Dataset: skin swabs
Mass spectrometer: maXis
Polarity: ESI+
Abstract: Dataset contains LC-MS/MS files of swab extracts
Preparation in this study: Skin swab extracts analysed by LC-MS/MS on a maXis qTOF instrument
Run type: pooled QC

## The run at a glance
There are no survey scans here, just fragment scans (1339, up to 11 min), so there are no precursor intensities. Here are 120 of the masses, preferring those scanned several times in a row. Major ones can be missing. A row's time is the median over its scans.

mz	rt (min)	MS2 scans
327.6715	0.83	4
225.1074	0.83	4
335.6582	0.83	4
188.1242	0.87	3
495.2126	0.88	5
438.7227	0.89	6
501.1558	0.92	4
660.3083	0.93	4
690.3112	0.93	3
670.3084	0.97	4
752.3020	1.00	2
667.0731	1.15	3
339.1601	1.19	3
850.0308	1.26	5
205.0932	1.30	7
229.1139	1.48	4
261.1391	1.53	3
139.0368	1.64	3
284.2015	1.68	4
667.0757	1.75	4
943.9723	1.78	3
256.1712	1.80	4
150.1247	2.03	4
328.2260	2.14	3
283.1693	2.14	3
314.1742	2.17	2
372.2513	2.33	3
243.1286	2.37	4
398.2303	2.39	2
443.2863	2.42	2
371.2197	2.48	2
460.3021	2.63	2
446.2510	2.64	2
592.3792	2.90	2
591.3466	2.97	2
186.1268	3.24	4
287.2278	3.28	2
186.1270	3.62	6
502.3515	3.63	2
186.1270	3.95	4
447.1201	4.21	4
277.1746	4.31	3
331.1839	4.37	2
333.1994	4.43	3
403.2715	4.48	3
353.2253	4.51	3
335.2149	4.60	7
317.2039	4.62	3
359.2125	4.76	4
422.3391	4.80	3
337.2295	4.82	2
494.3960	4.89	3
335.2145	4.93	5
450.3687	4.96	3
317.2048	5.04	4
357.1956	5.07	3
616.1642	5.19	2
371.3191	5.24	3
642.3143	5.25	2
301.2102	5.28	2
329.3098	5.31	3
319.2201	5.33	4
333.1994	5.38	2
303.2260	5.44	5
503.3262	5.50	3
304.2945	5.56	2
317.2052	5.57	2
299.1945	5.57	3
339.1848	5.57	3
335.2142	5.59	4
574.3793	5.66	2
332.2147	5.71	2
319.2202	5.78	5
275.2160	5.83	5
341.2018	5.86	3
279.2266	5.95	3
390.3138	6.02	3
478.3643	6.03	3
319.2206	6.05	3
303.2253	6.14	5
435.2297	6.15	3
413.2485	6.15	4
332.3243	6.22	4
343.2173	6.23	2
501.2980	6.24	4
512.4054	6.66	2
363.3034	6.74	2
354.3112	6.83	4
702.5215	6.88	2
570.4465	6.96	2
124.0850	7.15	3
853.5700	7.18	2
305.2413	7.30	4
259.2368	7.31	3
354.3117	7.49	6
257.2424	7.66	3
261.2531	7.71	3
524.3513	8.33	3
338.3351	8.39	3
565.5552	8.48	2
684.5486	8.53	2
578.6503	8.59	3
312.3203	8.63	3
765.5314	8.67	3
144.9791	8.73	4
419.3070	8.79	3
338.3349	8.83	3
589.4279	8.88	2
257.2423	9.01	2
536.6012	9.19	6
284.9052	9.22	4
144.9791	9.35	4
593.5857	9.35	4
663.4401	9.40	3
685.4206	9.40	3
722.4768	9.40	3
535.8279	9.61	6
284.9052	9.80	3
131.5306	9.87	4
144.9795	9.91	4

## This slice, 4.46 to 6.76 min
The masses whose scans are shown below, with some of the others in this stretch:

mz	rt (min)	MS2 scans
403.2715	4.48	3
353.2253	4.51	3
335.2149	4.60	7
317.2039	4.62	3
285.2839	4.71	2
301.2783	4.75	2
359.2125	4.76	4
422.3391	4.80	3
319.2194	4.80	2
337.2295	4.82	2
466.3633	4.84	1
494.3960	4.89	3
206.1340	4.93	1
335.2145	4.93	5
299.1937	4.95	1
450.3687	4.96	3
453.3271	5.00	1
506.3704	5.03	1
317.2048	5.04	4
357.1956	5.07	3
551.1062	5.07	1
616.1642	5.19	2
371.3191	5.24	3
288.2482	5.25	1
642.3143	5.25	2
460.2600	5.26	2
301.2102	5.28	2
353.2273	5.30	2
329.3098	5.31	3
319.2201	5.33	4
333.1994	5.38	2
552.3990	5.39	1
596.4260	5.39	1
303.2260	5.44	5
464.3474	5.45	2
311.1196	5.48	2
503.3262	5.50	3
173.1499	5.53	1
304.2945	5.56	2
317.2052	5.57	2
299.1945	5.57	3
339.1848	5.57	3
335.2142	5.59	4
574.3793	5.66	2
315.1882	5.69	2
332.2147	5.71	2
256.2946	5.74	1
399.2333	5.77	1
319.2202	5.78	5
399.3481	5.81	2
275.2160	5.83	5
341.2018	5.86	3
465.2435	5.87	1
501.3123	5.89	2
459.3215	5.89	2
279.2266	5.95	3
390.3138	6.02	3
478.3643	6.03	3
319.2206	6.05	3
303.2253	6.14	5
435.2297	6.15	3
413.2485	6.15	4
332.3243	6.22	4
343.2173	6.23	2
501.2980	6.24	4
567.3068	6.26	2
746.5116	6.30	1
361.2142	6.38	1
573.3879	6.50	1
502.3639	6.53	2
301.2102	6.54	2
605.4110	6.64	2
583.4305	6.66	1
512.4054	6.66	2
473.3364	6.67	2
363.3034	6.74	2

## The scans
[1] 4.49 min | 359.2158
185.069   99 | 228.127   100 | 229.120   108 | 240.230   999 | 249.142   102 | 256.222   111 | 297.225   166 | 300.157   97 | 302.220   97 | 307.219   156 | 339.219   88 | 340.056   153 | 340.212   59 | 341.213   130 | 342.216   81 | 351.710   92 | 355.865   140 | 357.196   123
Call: Best ion formula, uncertain: C20H32NaO4+. Another ion of the same compound would help confirm this. Much of the strong signal is not assigned to this ion.

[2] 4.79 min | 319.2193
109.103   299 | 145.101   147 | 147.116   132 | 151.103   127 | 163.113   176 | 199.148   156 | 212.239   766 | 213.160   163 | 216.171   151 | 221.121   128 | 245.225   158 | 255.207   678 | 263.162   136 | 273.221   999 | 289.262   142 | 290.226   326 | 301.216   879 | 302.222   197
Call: By mass alone: 109.103 C8H13+.

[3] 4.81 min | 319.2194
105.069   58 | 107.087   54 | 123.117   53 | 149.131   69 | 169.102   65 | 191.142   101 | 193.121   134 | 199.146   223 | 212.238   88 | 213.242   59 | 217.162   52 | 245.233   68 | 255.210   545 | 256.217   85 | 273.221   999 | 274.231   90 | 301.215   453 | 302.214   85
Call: By mass alone: 123.117 C9H15+, 107.087 C8H11+.

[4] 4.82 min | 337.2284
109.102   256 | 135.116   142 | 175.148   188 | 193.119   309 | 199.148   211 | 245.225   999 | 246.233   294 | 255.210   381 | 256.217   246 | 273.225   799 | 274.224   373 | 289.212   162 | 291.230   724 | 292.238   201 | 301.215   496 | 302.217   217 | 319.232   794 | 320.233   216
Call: Best ion formula, uncertain: C20H31O4+. What was isolated is the M+2 isotope of that ion.

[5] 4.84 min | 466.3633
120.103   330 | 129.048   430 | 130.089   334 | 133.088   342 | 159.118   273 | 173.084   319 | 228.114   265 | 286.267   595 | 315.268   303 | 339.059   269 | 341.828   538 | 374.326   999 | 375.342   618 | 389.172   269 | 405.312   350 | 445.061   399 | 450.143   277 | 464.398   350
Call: Formula candidates: C26H48N3O4+ 0.10. By mass alone: 120.103 C5H14NO2+.

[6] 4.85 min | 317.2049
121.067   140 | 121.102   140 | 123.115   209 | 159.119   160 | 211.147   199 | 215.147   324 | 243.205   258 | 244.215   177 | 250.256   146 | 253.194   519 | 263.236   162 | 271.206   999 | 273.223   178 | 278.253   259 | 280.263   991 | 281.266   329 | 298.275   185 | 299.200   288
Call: Mass differences fit C2H2O3 to 243.205. By mass alone: 121.102 C9H13+.

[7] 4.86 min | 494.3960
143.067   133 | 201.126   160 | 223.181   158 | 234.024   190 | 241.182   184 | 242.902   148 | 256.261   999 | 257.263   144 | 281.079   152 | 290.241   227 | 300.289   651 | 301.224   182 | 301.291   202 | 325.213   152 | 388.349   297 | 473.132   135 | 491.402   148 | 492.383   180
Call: Formula candidates: C28H52N3O4+ 0.14.

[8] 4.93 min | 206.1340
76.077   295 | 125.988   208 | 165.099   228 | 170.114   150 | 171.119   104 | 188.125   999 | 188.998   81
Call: Mass differences fit H2O to 188.125, 2 H2O to 170.114. By mass alone: 76.077 C3H10NO+.

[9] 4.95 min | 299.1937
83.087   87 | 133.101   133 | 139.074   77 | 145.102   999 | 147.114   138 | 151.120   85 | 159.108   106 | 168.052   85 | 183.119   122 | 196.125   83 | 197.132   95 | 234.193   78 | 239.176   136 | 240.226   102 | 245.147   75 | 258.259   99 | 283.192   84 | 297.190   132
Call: By mass alone: 83.087 C6H11+.

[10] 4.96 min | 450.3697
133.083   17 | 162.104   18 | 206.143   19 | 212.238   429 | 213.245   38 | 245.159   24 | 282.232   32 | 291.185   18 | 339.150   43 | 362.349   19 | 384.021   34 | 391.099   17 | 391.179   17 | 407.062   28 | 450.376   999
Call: Formula candidates: C26H48N3O3+ 0.08.

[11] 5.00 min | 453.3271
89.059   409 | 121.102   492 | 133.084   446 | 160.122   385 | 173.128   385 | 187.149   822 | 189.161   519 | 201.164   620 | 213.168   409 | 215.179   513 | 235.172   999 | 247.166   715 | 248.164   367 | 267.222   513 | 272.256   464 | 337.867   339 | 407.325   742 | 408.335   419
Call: Formula candidates: C25H45N2O5+ 0.20. Mass differences fit CH2O2 to 407.325. By mass alone: 121.102 C9H13+, 89.059 C4H9O2+. Commonly read as 89.059 (polyethylene glycol unit), though other structures fit.

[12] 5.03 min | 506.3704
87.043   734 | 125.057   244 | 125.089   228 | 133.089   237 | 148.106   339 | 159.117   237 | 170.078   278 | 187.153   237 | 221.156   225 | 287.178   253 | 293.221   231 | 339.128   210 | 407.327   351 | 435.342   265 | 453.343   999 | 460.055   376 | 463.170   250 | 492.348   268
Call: By mass alone: 87.043 C4H7O2+.

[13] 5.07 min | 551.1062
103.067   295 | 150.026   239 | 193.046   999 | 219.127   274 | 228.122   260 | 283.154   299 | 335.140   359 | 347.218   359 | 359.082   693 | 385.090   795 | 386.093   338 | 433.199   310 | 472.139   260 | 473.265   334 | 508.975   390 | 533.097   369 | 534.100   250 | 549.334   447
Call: Mass differences fit H2O to 533.097.

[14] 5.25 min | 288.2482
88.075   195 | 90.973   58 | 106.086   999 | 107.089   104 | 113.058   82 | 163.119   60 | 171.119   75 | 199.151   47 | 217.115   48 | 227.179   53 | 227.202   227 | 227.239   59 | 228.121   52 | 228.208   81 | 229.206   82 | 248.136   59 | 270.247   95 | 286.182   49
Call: By mass alone: 88.075 C4H10NO+.

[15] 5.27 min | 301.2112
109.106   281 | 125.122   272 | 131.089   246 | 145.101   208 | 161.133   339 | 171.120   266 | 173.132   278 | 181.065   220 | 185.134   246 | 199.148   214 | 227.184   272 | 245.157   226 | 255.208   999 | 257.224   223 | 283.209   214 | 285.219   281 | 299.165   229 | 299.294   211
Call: Formula candidates: C15H29N2O4+ 0.34. Mass differences fit CO2 to 257.224.

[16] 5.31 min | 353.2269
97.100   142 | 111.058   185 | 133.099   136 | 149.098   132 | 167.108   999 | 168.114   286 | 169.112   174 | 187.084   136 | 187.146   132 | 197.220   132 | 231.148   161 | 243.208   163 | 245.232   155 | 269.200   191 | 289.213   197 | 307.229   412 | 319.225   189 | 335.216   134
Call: Mass differences fit H2O to 335.216, CH2O2 + H2O to 289.213. By mass alone: 97.100 C7H13+.

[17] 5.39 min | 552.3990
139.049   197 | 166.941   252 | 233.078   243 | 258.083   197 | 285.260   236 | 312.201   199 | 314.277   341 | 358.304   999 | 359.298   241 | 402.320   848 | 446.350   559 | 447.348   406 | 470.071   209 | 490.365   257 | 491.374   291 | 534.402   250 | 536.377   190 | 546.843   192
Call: Formula candidates: C30H54N3O6+ 0.28.

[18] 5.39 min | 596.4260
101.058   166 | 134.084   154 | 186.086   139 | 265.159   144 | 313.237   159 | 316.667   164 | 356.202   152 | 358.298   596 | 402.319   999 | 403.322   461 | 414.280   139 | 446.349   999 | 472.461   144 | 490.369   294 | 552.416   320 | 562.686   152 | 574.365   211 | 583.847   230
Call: Formula candidates: C32H58N3O7+ 0.20.

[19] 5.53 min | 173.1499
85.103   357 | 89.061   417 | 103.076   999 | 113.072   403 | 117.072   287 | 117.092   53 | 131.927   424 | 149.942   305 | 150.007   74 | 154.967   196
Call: No confident match or formula.

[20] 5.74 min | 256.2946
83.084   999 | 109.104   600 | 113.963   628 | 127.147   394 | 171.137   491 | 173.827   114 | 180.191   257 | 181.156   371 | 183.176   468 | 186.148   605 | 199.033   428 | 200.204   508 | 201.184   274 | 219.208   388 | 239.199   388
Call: Unknown.

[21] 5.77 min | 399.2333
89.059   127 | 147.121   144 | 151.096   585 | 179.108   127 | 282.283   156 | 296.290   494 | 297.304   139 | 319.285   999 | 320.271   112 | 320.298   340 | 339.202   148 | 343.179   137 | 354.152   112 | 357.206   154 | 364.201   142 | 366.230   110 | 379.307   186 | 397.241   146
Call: Best ion formula, uncertain: C17H31N6O5+. The call may need more than this one scan. Much of the strong signal is not assigned to this ion.

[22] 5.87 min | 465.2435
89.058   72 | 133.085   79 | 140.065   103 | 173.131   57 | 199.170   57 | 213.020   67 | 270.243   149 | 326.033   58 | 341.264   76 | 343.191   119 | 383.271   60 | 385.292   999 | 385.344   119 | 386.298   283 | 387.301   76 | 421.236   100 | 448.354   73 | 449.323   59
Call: Best ion formula, uncertain: C20H42NaO8S+. This scan alone may not settle the call.
Peak assignments: m/z 385.292 C20H42NaO5+ loss of SO3; m/z 341.264 C18H38NaO4+; m/z 199.170 C12H23O2+; m/z 133.085 C6H13O3+; m/z 89.058 C4H9O2+
Candidates for C20H42O8S [M+Na]+, with the chance of each: 34% CCCCCCCCCCCCOCCOCCOCCOCCOS(=O)(=O)O; 66% something else

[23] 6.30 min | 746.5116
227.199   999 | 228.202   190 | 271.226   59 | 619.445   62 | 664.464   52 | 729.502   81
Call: Formula candidates: C43H73NO7P+ 0.39.

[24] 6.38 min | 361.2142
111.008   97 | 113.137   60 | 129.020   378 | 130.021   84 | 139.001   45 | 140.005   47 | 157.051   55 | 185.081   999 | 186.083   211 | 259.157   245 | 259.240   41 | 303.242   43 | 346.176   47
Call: Formula candidates: C17H33N2O4S+ 0.13.

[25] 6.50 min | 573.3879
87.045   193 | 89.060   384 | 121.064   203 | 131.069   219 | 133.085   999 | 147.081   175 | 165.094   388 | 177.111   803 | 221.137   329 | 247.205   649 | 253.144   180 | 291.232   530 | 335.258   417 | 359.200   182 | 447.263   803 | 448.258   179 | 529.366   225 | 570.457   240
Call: By mass alone: 89.060 C4H9O2+, 87.045 C4H7O2+. Commonly read as 89.060 (polyethylene glycol unit), though other structures fit.

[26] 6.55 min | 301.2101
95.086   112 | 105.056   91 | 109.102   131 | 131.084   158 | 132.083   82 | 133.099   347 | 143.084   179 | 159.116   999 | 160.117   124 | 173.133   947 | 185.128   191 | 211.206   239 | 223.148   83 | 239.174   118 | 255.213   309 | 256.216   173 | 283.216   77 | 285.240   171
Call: Formula candidates: C15H29N2O4+ 0.17. By mass alone: 109.102 C8H13+.

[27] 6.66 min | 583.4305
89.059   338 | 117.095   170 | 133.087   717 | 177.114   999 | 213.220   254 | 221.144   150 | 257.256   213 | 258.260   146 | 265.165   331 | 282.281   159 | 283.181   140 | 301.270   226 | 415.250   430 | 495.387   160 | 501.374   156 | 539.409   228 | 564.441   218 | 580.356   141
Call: By mass alone: 89.059 C4H9O2+. Commonly read as 89.059 (polyethylene glycol unit), though other structures fit.

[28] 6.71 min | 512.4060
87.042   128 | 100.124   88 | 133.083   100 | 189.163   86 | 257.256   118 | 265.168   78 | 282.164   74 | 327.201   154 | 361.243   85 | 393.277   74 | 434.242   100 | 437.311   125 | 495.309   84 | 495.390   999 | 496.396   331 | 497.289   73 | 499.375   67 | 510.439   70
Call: Best ion formula, uncertain: C33H54NO3+. This scan alone may not settle the call. Much of the strong signal is not assigned to this ion.

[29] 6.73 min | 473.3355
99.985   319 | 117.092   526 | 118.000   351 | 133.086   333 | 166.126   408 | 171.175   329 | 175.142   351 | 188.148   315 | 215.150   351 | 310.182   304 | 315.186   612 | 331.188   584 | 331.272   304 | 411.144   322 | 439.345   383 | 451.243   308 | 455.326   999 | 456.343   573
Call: Mass differences fit H2O to 455.326, H2S to 439.345. By mass alone: 117.092 C6H13O2+.

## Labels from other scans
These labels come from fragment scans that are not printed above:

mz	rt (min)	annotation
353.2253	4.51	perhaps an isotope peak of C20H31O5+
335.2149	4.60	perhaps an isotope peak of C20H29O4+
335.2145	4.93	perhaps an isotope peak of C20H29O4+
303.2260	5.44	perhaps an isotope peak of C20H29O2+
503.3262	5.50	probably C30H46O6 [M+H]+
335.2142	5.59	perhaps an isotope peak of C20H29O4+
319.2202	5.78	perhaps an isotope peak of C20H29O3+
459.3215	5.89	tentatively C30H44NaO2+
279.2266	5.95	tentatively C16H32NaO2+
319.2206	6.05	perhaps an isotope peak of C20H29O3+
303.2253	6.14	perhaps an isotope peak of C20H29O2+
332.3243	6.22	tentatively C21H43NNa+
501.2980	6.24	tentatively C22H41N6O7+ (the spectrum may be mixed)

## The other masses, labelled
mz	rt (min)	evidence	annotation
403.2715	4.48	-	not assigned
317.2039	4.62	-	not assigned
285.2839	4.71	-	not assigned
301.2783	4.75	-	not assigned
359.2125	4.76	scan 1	tentatively C20H32NaO4+ (the spectrum may be mixed)
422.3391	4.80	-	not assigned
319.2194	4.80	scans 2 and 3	not assigned
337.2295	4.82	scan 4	perhaps an isotope peak of C20H31O4+
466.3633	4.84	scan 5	not assigned
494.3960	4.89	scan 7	not assigned
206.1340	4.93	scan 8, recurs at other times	not assigned (perhaps background, or a peak's tail)
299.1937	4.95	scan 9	not assigned
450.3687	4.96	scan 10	not assigned
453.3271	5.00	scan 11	not assigned
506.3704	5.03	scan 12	not assigned
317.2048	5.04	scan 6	not assigned
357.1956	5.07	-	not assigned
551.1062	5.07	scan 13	not assigned
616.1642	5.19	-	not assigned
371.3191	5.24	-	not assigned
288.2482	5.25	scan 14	not assigned
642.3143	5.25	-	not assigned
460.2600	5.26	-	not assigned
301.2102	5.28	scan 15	not assigned
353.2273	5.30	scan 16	not assigned
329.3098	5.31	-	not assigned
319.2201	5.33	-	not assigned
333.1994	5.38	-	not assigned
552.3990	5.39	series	likely a PEG-type polymer or detergent, one of a series 44.026 Da apart in neutral mass
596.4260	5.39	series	likely a PEG-type polymer or detergent, one of a series 44.026 Da apart in neutral mass
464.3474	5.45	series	likely a PEG-type polymer or detergent, one of a series 44.026 Da apart in neutral mass
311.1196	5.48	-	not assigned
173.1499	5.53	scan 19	not assigned
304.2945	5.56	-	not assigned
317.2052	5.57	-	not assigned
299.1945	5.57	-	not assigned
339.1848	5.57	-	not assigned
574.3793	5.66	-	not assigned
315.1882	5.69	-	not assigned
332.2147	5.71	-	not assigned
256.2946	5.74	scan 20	not assigned
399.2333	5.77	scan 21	tentatively C17H31N6O5+ (the spectrum may be mixed)
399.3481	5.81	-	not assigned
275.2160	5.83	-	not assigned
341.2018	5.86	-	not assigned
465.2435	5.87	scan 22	tentatively C20H42NaO8S+
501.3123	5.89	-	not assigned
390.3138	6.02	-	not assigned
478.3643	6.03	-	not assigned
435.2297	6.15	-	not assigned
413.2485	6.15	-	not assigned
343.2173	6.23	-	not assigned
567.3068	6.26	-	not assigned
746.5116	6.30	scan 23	not assigned
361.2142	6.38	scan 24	not assigned
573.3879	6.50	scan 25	not assigned
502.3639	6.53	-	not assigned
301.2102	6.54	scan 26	not assigned
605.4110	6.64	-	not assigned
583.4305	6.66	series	likely a PEG-type polymer or detergent, one of a series 44.026 Da apart in neutral mass
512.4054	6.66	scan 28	tentatively C33H54NO3+ (the spectrum may be mixed)
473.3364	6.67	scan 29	not assigned
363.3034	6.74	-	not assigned